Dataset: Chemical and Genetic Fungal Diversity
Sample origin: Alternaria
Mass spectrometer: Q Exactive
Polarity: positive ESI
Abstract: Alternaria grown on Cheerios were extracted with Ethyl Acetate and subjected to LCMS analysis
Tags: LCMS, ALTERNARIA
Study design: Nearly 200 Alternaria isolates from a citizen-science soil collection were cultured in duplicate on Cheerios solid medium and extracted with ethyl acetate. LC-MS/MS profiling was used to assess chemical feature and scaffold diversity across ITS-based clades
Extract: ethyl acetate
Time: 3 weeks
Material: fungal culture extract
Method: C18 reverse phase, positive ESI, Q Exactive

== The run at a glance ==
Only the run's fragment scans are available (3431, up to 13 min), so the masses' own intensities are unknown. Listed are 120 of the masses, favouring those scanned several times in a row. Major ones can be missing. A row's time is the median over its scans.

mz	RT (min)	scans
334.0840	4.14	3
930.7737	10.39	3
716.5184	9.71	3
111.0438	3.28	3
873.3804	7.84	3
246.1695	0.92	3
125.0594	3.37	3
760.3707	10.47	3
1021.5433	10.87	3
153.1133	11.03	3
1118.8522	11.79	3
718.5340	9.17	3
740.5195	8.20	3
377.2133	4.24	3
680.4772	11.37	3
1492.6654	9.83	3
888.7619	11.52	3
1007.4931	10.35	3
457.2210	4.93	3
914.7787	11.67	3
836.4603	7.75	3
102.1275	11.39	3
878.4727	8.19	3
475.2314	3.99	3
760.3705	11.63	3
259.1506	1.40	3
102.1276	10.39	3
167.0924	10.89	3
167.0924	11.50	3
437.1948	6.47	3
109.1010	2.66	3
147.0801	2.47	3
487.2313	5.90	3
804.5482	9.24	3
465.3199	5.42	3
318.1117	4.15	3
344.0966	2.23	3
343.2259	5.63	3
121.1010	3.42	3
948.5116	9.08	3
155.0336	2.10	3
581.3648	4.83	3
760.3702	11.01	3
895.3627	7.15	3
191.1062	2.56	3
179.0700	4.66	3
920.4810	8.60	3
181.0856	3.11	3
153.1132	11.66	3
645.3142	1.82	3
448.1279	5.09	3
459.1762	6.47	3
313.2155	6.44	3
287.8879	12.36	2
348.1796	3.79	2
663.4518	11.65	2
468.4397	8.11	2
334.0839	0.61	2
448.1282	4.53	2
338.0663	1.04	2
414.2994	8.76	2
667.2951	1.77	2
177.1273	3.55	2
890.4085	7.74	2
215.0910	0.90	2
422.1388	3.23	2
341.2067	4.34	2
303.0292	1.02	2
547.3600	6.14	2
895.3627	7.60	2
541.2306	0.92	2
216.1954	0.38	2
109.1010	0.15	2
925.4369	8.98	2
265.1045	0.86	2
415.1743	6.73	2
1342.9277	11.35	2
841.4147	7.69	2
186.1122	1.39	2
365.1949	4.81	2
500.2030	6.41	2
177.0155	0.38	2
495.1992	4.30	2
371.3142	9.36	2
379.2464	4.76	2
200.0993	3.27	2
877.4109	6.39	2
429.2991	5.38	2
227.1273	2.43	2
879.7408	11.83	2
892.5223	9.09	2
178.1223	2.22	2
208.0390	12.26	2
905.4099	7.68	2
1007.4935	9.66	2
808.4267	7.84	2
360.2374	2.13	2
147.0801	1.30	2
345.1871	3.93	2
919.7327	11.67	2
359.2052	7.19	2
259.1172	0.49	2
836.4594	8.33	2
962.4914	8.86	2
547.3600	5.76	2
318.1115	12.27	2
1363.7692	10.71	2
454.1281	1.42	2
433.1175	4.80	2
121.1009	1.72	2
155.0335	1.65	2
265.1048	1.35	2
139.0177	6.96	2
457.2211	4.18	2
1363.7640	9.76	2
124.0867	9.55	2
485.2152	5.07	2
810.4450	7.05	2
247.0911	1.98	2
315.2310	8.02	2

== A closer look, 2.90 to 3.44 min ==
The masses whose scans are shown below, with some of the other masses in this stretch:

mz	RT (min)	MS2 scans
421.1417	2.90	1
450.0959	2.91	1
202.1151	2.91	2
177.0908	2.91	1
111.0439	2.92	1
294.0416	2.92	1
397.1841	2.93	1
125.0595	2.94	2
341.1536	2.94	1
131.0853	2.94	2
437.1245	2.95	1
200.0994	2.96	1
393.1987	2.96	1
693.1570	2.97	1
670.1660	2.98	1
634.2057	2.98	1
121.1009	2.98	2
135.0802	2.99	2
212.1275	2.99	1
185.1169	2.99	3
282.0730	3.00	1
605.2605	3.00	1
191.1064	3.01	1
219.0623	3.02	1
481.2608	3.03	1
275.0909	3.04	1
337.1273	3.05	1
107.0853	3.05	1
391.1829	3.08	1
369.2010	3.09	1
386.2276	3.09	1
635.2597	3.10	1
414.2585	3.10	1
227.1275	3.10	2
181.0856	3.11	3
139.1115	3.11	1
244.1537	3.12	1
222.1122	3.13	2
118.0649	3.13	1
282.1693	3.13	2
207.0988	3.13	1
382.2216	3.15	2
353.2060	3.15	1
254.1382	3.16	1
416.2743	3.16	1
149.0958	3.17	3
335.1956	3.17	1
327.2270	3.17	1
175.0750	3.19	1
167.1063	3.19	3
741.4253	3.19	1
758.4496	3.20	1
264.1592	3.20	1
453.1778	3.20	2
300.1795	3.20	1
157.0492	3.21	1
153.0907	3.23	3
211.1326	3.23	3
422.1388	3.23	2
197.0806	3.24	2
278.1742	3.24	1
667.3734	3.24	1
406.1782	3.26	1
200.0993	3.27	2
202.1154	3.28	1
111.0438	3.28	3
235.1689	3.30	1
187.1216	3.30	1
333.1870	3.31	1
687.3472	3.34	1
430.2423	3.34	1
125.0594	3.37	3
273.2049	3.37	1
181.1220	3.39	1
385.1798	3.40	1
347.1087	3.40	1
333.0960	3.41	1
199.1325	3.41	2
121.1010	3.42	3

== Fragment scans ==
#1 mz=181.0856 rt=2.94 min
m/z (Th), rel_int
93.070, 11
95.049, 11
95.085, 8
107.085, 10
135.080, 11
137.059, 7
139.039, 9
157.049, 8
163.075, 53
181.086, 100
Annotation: Composition C10H13O3+; not identified further.
Peak formulas, by exact mass:
93.070 C7H9+ loss of C3H4O3
95.049 C6H7O+ loss of C4H6O2
95.085 C7H11+ loss of C3H2O3
107.085 C8H11+ loss of C2H2O3
135.080 C9H11O+ loss of CH2O2
137.059 C8H9O2+ loss of C2H4O
139.039 C7H7O3+ loss of C3H6
163.075 C10H11O2+ loss of H2O
181.086 C10H13O3+ (precursor)

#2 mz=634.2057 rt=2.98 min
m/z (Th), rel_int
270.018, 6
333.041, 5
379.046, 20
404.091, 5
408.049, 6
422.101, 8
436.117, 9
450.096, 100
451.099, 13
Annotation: Tentative formulas, best first: C37H32NO9+, score 0.52. If C37H32NO9+: fragment formulas: 450.096 C27H16NO6+, 436.117 C27H18NO5+, 422.101 C26H16NO5+, 404.091 C26H14NO4+. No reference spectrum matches.

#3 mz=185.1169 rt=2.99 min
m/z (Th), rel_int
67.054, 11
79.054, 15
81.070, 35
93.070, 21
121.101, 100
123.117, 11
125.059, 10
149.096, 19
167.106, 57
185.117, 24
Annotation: Composition C10H17O3+; not identified further.
Peak formulas, by exact mass:
67.054 C5H7+
79.054 C6H7+
81.070 C6H9+
93.070 C7H9+ loss of C3H8O3
123.117 C9H15+ loss of CH2O3
125.059 C7H9O2+ loss of C3H8O
149.096 C10H13O+ loss of 2 H2O
167.106 C10H15O2+ loss of H2O
185.117 C10H17O3+ (precursor)

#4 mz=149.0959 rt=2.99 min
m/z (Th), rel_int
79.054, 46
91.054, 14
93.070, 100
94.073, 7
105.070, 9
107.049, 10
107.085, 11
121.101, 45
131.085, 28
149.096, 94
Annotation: Composition C10H13O+; not identified further.
Peak formulas, by exact mass:
79.054 C6H7+ loss of C4H6O
91.054 C7H7+ loss of C3H6O
93.070 C7H9+ loss of C3H4O
105.070 C8H9+ loss of C2H4O
107.049 C7H7O+ loss of C3H6
107.085 C8H11+ loss of C2H2O
131.085 C10H11+ loss of H2O
149.096 C10H13O+ (precursor)

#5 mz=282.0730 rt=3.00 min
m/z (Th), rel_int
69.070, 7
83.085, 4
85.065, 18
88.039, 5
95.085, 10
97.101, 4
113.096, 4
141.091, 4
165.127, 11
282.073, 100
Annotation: Ion formula probably C14H13NNaO4+. This ion alone may not settle the call.

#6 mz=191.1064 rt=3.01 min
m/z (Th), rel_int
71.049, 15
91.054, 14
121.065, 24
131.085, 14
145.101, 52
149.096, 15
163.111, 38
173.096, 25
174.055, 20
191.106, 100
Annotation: Composition C12H15O2+; not identified further.
Peak formulas, by exact mass:
71.049 C4H7O+
91.054 C7H7+
121.065 C8H9O+ loss of C4H6O
131.085 C10H11+ loss of C2H4O2
145.101 C11H13+ loss of CH2O2
149.096 C10H13O+ loss of C2H2O
163.111 C11H15O+ loss of CO
173.096 C12H13O+ loss of H2O
191.106 C12H15O2+ (precursor)

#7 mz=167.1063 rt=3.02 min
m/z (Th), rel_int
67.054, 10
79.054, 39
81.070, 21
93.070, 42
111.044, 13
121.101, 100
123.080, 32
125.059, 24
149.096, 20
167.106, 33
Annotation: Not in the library, but it fragments like FA 9:2 offset by +12.0000 = +C. Formula C10H14O2, [M+H]+. Treat the relationship as a lead only.
Peak formulas, by exact mass:
67.054 C5H7+
79.054 C6H7+ loss of C4H8O2
81.070 C6H9+ loss of C4H6O2
93.070 C7H9+ loss of C3H6O2
111.044 C6H7O2+ loss of C4H8
123.080 C8H11O+ loss of C2H4O
125.059 C7H9O2+ loss of C3H6
149.096 C10H13O+ loss of H2O
167.106 C10H15O2+ (precursor)

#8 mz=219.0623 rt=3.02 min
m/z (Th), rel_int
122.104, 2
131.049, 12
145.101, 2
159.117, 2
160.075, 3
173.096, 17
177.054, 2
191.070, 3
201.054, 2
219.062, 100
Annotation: Composition C10H12NaO4+; not identified further. This ion alone may not settle the call.

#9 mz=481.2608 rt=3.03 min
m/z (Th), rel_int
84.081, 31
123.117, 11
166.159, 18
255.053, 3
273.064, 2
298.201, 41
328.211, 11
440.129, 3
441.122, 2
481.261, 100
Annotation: Fragments with one fitting formula: 166.159 C11H20N+, 123.117 C9H15+, 84.081 C5H10N+. No confident formula. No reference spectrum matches.

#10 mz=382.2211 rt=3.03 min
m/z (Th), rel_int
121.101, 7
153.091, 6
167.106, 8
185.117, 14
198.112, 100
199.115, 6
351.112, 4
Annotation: Composition C20H32NO6+; not identified further.
Peak formulas, by exact mass:
153.091 C9H13O2+
167.106 C10H15O2+
185.117 C10H17O3+
198.112 C10H16NO3+

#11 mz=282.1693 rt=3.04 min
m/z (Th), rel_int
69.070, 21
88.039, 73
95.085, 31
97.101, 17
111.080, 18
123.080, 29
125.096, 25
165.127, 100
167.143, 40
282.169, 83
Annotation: Composition C15H24NO4+; not identified further. Likely class: Carboxylic acids and derivatives.
Peak formulas, by exact mass:
69.070 C5H9+
88.039 C3H6NO2+
95.085 C7H11+
97.101 C7H13+
111.080 C7H11O+
123.080 C8H11O+
125.096 C8H13O+
165.127 C11H17O+
167.143 C11H19O+
282.169 C15H24NO4+ (precursor)

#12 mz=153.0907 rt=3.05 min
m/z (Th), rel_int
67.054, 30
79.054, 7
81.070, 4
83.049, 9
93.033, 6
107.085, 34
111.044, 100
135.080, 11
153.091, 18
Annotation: Composition C9H13O2+; not identified further.
Peak formulas, by exact mass:
67.054 C5H7+ loss of C4H6O2
79.054 C6H7+ loss of C3H6O2
81.070 C6H9+ loss of C3H4O2
83.049 C5H7O+ loss of C4H6O
93.033 C6H5O+ loss of C3H8O
107.085 C8H11+ loss of CH2O2
111.044 C6H7O2+ loss of C3H6
135.080 C9H11O+ loss of H2O
153.091 C9H13O2+ (precursor)

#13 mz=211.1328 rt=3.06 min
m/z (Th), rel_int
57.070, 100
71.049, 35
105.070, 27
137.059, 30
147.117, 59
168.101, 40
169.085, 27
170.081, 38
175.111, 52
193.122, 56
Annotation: Formula only (level 4): ion C12H19O3+; adduct uncertain.
Peak formulas, by exact mass:
57.070 C4H9+
71.049 C4H7O+
105.070 C8H9+
137.059 C8H9O2+ loss of C4H10O
147.117 C11H15+ loss of CH2O2 + H2O
169.085 C9H13O3+ loss of C3H6
175.111 C12H15O+ loss of 2 H2O
193.122 C12H17O2+ loss of H2O

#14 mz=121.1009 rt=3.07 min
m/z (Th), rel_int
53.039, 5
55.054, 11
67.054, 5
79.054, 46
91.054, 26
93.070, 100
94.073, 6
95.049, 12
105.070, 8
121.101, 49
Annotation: Composition C9H13+; not identified further.
Peak formulas, by exact mass:
53.039 C4H5+ loss of C5H8
55.054 C4H7+ loss of C5H6
67.054 C5H7+ loss of C4H6
79.054 C6H7+ loss of C3H6
91.054 C7H7+ loss of C2H6
93.070 C7H9+ loss of C2H4
105.070 C8H9+ loss of CH4

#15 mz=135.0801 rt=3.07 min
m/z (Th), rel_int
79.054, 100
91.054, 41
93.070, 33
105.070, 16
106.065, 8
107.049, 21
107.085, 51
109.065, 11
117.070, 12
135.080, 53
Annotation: Composition C9H11O+; not identified further.
Peak formulas, by exact mass:
79.054 C6H7+ loss of C3H4O
91.054 C7H7+ loss of C2H4O
93.070 C7H9+ loss of C2H2O
105.070 C8H9+ loss of CH2O
107.049 C7H7O+ loss of C2H4
107.085 C8H11+ loss of CO
109.065 C7H9O+ loss of C2H2
117.070 C9H9+ loss of H2O
135.080 C9H11O+ (precursor)

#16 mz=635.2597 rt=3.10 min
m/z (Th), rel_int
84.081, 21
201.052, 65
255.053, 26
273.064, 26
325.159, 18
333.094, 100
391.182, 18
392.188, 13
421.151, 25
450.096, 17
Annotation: Fragments with one fitting formula: 84.081 C5H10N+. No confident formula. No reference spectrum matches.

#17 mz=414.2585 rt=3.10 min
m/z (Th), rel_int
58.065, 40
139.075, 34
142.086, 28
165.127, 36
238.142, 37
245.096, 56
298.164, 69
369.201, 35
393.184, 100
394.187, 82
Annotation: Neutral losses: C2H7N to 369.201. Fragments with one fitting formula: 165.127 C11H17O+, 142.086 C7H12NO2+, 58.065 C3H8N+. No confident formula. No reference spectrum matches.

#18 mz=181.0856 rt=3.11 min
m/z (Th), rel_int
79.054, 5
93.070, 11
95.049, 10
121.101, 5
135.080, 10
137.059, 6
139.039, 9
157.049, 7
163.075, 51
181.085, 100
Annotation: Composition C10H13O3+; not identified further.
Peak formulas, by exact mass:
79.054 C6H7+
93.070 C7H9+ loss of C3H4O3
95.049 C6H7O+ loss of C4H6O2
135.080 C9H11O+ loss of CH2O2
137.059 C8H9O2+ loss of C2H4O
139.039 C7H7O3+ loss of C3H6
163.075 C10H11O2+ loss of H2O
181.085 C10H13O3+ (precursor)

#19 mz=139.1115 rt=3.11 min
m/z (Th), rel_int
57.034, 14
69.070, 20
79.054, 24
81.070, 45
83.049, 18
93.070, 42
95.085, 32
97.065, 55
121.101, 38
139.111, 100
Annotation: Composition C9H15O+; not identified further.
Peak formulas, by exact mass:
57.034 C3H5O+ loss of C6H10
69.070 C5H9+ loss of C4H6O
79.054 C6H7+ loss of C3H8O
81.070 C6H9+ loss of C3H6O
83.049 C5H7O+ loss of C4H8
93.070 C7H9+ loss of C2H6O
95.085 C7H11+ loss of C2H4O
97.065 C6H9O+ loss of C3H6
139.111 C9H15O+ (precursor)

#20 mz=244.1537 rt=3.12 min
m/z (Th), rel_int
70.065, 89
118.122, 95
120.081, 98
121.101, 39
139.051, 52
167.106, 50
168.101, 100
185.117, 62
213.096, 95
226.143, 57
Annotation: Ion formula probably C12H22NO4+.
Peak formulas, by exact mass:
70.065 C4H8N+
118.122 C6H16NO+
120.081 C8H10N+
167.106 C10H15O2+ loss of C2H7NO2
168.101 C9H14NO2+ loss of C3H8O2
185.117 C10H17O3+ loss of C2H5NO
226.143 C12H20NO3+ loss of H2O

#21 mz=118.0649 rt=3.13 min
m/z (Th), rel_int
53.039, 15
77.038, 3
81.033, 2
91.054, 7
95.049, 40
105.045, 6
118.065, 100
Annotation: Ion formula probably C8H8N+.

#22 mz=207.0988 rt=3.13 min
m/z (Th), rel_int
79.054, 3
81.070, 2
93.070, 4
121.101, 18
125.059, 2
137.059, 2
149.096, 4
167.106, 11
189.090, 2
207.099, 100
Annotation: Ion formula probably C10H16NaO3+.
Peak formulas, by exact mass:
79.054 C6H7+
81.070 C6H9+
93.070 C7H9+
125.059 C7H9O2+ loss of C3H7NaO
137.059 C8H9O2+
149.096 C10H13O+
167.106 C10H15O2+ loss of HNaO
207.099 C10H16NaO3+ (precursor)

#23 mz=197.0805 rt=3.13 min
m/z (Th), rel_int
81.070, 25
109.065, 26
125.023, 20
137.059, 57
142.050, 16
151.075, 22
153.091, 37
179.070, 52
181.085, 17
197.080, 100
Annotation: Ion C10H13O4+, likely [M+H]+ of C10H12O4; structure open.
Peak formulas, by exact mass:
81.070 C6H9+
109.065 C7H9O+ loss of C3H4O3
125.023 C6H5O3+ loss of C4H8O
137.059 C8H9O2+ loss of C2H4O2
151.075 C9H11O2+ loss of CH2O2
153.091 C9H13O2+ loss of CO2
179.070 C10H11O3+ loss of H2O
197.080 C10H13O4+ (precursor)

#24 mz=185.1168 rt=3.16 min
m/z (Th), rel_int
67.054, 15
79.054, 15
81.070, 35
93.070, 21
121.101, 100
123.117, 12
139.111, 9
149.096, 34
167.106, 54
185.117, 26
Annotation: Composition C10H17O3+; not identified further.
Peak formulas, by exact mass:
67.054 C5H7+
79.054 C6H7+
81.070 C6H9+
93.070 C7H9+ loss of C3H8O3
123.117 C9H15+ loss of CH2O3
139.111 C9H15O+ loss of CH2O2
149.096 C10H13O+ loss of 2 H2O
167.106 C10H15O2+ loss of H2O
185.117 C10H17O3+ (precursor)

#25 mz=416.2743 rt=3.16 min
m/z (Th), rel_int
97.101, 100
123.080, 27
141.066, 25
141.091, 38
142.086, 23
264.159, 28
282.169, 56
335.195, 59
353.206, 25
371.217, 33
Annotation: Neutral losses: C2H7N to 371.217. Tentative formulas, best first: C20H38N3O6+, score 0.54. Top candidate: [M+H]+ of C20H37N3O6. If C20H38N3O6+: fragment formulas: 371.217 C18H31N2O6+, 353.206 C18H29N2O5+, 335.195 C18H27N2O4+, 282.169 C15H24NO4+, 142.086 C7H12NO2+, 141.091 C8H13O2+, 141.066 C6H9N2O2+, 123.080 C8H11O+, 97.101 C7H13+. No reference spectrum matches.

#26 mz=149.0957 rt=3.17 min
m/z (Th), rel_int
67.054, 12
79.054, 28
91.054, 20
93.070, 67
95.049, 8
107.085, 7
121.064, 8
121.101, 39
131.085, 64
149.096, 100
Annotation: Composition C10H13O+; not identified further.
Peak formulas, by exact mass:
67.054 C5H7+ loss of C5H6O
79.054 C6H7+ loss of C4H6O
91.054 C7H7+ loss of C3H6O
93.070 C7H9+ loss of C3H4O
95.049 C6H7O+ loss of C4H6
107.085 C8H11+ loss of C2H2O
121.064 C8H9O+ loss of C2H4
131.085 C10H11+ loss of H2O
149.096 C10H13O+ (precursor)

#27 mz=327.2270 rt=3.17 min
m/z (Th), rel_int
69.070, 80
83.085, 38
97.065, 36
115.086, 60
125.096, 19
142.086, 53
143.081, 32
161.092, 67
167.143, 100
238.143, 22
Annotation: Ion formula probably C17H31N2O4+.
Peak formulas, by exact mass:
69.070 C5H9+
83.085 C6H11+
97.065 C6H9O+
115.086 C5H11N2O+
125.096 C8H13O+
142.086 C7H12NO2+
143.081 C6H11N2O2+
161.092 C6H13N2O3+
167.143 C11H19O+
238.143 C13H20NO3+ loss of C4H11NO

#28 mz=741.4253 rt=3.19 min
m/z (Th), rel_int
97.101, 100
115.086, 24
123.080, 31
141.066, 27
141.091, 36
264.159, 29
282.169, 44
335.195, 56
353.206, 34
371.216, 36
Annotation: Fragments with one fitting formula: 141.091 C8H13O2+, 141.066 C6H9N2O2+, 123.080 C8H11O+, 115.086 C5H11N2O+, 97.101 C7H13+. Tentative formulas, best first: C36H61N4O12+, score 0.15. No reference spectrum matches.

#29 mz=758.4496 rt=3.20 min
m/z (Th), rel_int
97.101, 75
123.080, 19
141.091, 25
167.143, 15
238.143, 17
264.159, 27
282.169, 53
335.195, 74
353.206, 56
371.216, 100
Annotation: Fragments with one fitting formula: 167.143 C11H19O+, 141.091 C8H13O2+, 123.080 C8H11O+, 97.101 C7H13+. No confident formula. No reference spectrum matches.

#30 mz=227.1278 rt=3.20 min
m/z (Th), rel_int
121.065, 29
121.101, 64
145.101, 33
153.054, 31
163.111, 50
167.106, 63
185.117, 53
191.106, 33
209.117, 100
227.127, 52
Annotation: Composition C12H19O4+; not identified further.
Peak formulas, by exact mass:
121.065 C8H9O+
145.101 C11H13+
153.054 C8H9O3+ loss of C4H10O
163.111 C11H15O+ loss of CH2O2 + H2O
167.106 C10H15O2+ loss of C2H4O2
185.117 C10H17O3+ loss of C2H2O
191.106 C12H15O2+ loss of 2 H2O
209.117 C12H17O3+ loss of H2O
227.127 C12H19O4+ (precursor)

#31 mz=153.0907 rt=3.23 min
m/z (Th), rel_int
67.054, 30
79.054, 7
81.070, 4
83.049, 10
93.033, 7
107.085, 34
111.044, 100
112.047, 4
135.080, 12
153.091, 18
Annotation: Composition C9H13O2+; not identified further.
Peak formulas, by exact mass:
67.054 C5H7+ loss of C4H6O2
79.054 C6H7+ loss of C3H6O2
81.070 C6H9+ loss of C3H4O2
83.049 C5H7O+ loss of C4H6O
93.033 C6H5O+ loss of C3H8O
107.085 C8H11+ loss of CH2O2
111.044 C6H7O2+ loss of C3H6
135.080 C9H11O+ loss of H2O
153.091 C9H13O2+ (precursor)

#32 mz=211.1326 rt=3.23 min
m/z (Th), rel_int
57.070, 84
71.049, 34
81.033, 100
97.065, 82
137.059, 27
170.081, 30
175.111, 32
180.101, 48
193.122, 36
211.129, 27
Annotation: Level 4: C12H19O3+.
Peak formulas, by exact mass:
57.070 C4H9+
71.049 C4H7O+
81.033 C5H5O+
97.065 C6H9O+
137.059 C8H9O2+ loss of C4H10O
175.111 C12H15O+ loss of 2 H2O
193.122 C12H17O2+ loss of H2O

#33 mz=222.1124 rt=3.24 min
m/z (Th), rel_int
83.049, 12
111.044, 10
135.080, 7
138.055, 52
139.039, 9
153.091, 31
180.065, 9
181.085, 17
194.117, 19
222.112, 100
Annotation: Composition C12H16NO3+; not identified further.
Peak formulas, by exact mass:
83.049 C5H7O+
111.044 C6H7O2+
135.080 C9H11O+ loss of C3H5NO2
138.055 C7H8NO2+ loss of C5H8O
139.039 C7H7O3+ loss of C5H9N
153.091 C9H13O2+ loss of C3H3NO
180.065 C9H10NO3+ loss of C3H6
181.085 C10H13O3+ loss of C2H3N
194.117 C11H16NO2+ loss of CO
222.112 C12H16NO3+ (precursor)

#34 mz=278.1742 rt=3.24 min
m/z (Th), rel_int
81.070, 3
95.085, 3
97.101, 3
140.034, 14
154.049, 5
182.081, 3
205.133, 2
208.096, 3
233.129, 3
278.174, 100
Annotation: Ion C16H24NO3+, likely [M+H]+ of C16H23NO3; structure open.
Ranked candidates for C16H23NO3 [M+H]+:
Cordypyridone B, C=CC1(C)CC(C)CC(C)C1c1c(O)ccn(O)c1=O: 0.33
CC1CC(C)C2c3c(ccn(O)c3=O)OC(C)C2(C)C1: 0.16
C=CCC1CC(C)CC(C)C1c1c(O)ccn(O)c1=O: 0.12
Hypocrellutin A, CC1CC(C)C2c3c(ccn(O)c3=O)OC(C)(C1)C2C: 0.10
other: 0.29
Peak formulas, by exact mass:
81.070 C6H9+
95.085 C7H11+
97.101 C7H13+
140.034 C6H6NO3+
154.049 C7H8NO3+
182.081 C9H12NO3+ loss of C7H12
208.096 C11H14NO3+ loss of C5H10
278.174 C16H24NO3+ (precursor)

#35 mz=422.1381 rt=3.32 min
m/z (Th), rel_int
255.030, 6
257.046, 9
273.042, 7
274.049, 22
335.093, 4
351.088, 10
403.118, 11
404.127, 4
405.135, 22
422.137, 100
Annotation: Likely iron adduct ion: FeC17H33NO5Cl+.

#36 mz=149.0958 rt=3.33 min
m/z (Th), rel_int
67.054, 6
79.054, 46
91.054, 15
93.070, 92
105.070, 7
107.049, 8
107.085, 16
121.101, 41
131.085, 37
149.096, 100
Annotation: Composition C10H13O+; not identified further.
Peak formulas, by exact mass:
67.054 C5H7+ loss of C5H6O
79.054 C6H7+ loss of C4H6O
91.054 C7H7+ loss of C3H6O
93.070 C7H9+ loss of C3H4O
105.070 C8H9+ loss of C2H4O
107.049 C7H7O+ loss of C3H6
107.085 C8H11+ loss of C2H2O
131.085 C10H11+ loss of H2O
149.096 C10H13O+ (precursor)

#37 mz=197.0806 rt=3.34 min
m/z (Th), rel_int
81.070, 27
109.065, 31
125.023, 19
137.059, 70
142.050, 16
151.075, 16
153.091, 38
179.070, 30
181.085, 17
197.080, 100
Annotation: Ion C10H13O4+, likely [M+H]+ of C10H12O4; structure open.
Peak formulas, by exact mass:
81.070 C6H9+
109.065 C7H9O+ loss of C3H4O3
125.023 C6H5O3+ loss of C4H8O
137.059 C8H9O2+ loss of C2H4O2
151.075 C9H11O2+ loss of CH2O2
153.091 C9H13O2+ loss of CO2
179.070 C10H11O3+ loss of H2O
197.080 C10H13O4+ (precursor)

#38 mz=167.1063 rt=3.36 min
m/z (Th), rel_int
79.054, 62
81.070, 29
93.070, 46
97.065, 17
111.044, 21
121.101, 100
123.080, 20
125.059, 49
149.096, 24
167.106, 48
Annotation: Composition C10H15O2+; not identified further.
Peak formulas, by exact mass:
79.054 C6H7+ loss of C4H8O2
81.070 C6H9+ loss of C4H6O2
93.070 C7H9+ loss of C3H6O2
97.065 C6H9O+ loss of C4H6O
111.044 C6H7O2+ loss of C4H8
123.080 C8H11O+ loss of C2H4O
125.059 C7H9O2+ loss of C3H6
149.096 C10H13O+ loss of H2O
167.106 C10H15O2+ (precursor)

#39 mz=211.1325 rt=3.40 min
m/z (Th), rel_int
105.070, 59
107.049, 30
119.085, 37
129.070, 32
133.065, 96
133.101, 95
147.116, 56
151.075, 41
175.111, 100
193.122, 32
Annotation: Ion C12H19O3+, likely [M+H]+ of C12H18O3; structure open.
Ranked candidates for C12H18O3 [M+H]+:
Jasmonic acid, CCC=CCC1C(=O)CCC1CC(=O)O: 0.19
other: 0.81
Peak formulas, by exact mass:
105.070 C8H9+
107.049 C7H7O+
119.085 C9H11+ loss of C3H8O3
129.070 C10H9+
133.065 C9H9O+
133.101 C10H13+ loss of C2H6O3
147.116 C11H15+ loss of CH2O2 + H2O
151.075 C9H11O2+ loss of C3H8O
175.111 C12H15O+ loss of 2 H2O
193.122 C12H17O2+ loss of H2O

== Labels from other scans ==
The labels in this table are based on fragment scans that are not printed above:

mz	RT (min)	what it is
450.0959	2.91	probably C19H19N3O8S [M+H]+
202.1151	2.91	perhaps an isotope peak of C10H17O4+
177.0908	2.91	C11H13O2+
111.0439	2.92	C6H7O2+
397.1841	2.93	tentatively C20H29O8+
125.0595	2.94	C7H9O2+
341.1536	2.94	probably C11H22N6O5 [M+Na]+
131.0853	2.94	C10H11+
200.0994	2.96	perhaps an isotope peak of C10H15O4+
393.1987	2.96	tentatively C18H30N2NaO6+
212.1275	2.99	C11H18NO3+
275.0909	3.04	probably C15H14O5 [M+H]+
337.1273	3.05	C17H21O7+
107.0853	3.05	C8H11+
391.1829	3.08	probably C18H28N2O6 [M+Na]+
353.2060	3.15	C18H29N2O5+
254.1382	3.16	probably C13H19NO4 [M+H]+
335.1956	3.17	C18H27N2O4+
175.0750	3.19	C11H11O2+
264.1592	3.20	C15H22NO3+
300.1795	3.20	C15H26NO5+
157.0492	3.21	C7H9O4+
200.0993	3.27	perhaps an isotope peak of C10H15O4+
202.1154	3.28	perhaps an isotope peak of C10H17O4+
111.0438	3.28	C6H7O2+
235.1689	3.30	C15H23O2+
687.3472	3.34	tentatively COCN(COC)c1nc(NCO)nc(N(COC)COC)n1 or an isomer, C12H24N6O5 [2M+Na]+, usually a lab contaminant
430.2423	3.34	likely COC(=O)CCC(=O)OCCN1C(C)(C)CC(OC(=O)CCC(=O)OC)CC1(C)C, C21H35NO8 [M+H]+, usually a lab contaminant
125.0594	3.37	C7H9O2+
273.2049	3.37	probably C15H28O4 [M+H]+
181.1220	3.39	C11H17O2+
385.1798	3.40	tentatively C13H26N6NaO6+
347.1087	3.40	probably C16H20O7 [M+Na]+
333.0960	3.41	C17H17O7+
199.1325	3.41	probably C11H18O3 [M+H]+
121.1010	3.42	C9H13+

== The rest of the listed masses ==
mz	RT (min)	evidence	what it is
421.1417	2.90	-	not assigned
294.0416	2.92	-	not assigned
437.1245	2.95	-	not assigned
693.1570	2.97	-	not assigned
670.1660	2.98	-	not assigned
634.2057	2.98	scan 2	not assigned
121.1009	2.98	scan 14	C9H13+
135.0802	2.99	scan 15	C9H11O+
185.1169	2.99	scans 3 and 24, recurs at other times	C10H17O3+ (perhaps background, or a peak's tail)
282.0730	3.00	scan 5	tentatively C14H13NNaO4+
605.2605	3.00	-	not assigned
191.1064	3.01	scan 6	C12H15O2+
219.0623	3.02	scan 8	probably C10H12NaO4+
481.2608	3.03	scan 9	not assigned
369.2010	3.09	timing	probably [M+H]+ of the molecule that gives 391.1829 (C18H28N2O6)
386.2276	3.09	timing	probably [M+NH4]+ of the molecule that gives 391.1829 (C18H28N2O6)
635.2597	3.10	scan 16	not assigned
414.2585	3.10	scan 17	not assigned
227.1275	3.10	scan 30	C12H19O4+
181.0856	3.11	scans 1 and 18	C10H13O3+
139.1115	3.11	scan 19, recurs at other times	C9H15O+ (perhaps background, or a peak's tail)
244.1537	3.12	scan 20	tentatively C12H22NO4+
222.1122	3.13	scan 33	C12H16NO3+
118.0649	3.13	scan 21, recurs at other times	tentatively C8H8N+ (perhaps background, or a peak's tail)
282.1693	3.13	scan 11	C15H24NO4+
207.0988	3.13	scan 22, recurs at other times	tentatively C10H16NaO3+ (perhaps background, or a peak's tail)
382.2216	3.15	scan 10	C20H32NO6+
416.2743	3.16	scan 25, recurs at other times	not assigned (perhaps background, or a peak's tail)
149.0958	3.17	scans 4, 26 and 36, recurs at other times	C10H13O+ (perhaps background, or a peak's tail)
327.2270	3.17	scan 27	tentatively C17H31N2O4+
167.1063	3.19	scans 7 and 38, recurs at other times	probably C10H14O2 [M+H]+ (perhaps background, or a peak's tail)
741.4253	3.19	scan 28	not assigned
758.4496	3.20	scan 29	not assigned
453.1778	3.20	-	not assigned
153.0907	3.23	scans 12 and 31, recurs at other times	C9H13O2+ (perhaps background, or a peak's tail)
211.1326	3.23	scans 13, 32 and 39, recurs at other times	probably C12H18O3 [M+H]+ (perhaps background, or a peak's tail)
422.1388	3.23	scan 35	probably an iron adduct ion
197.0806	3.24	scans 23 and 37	probably C10H12O4 [M+H]+
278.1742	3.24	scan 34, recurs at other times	probably C16H23NO3 [M+H]+ (perhaps background, or a peak's tail)
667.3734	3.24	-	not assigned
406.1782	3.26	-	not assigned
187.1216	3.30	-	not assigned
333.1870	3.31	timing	probably [M+H]+ of the molecule that gives 687.3472 (tentatively COCN(COC)c1nc(NCO)nc(N(COC)COC)n1 or an isomer), usually a lab contaminant

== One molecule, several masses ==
- At 3.08 min, 3 masses probably come from one molecule, C18H28N2O6: 391.1829 [M+Na]+, 369.2010 [M+H]+ and 386.2276 [M+NH4]+.
- At 3.34 min, 2 masses probably come from one molecule, tentatively COCN(COC)c1nc(NCO)nc(N(COC)COC)n1 or an isomer (C12H24N6O5), usually a lab contaminant: 687.3472 [2M+Na]+ and 333.1870 [M+H]+.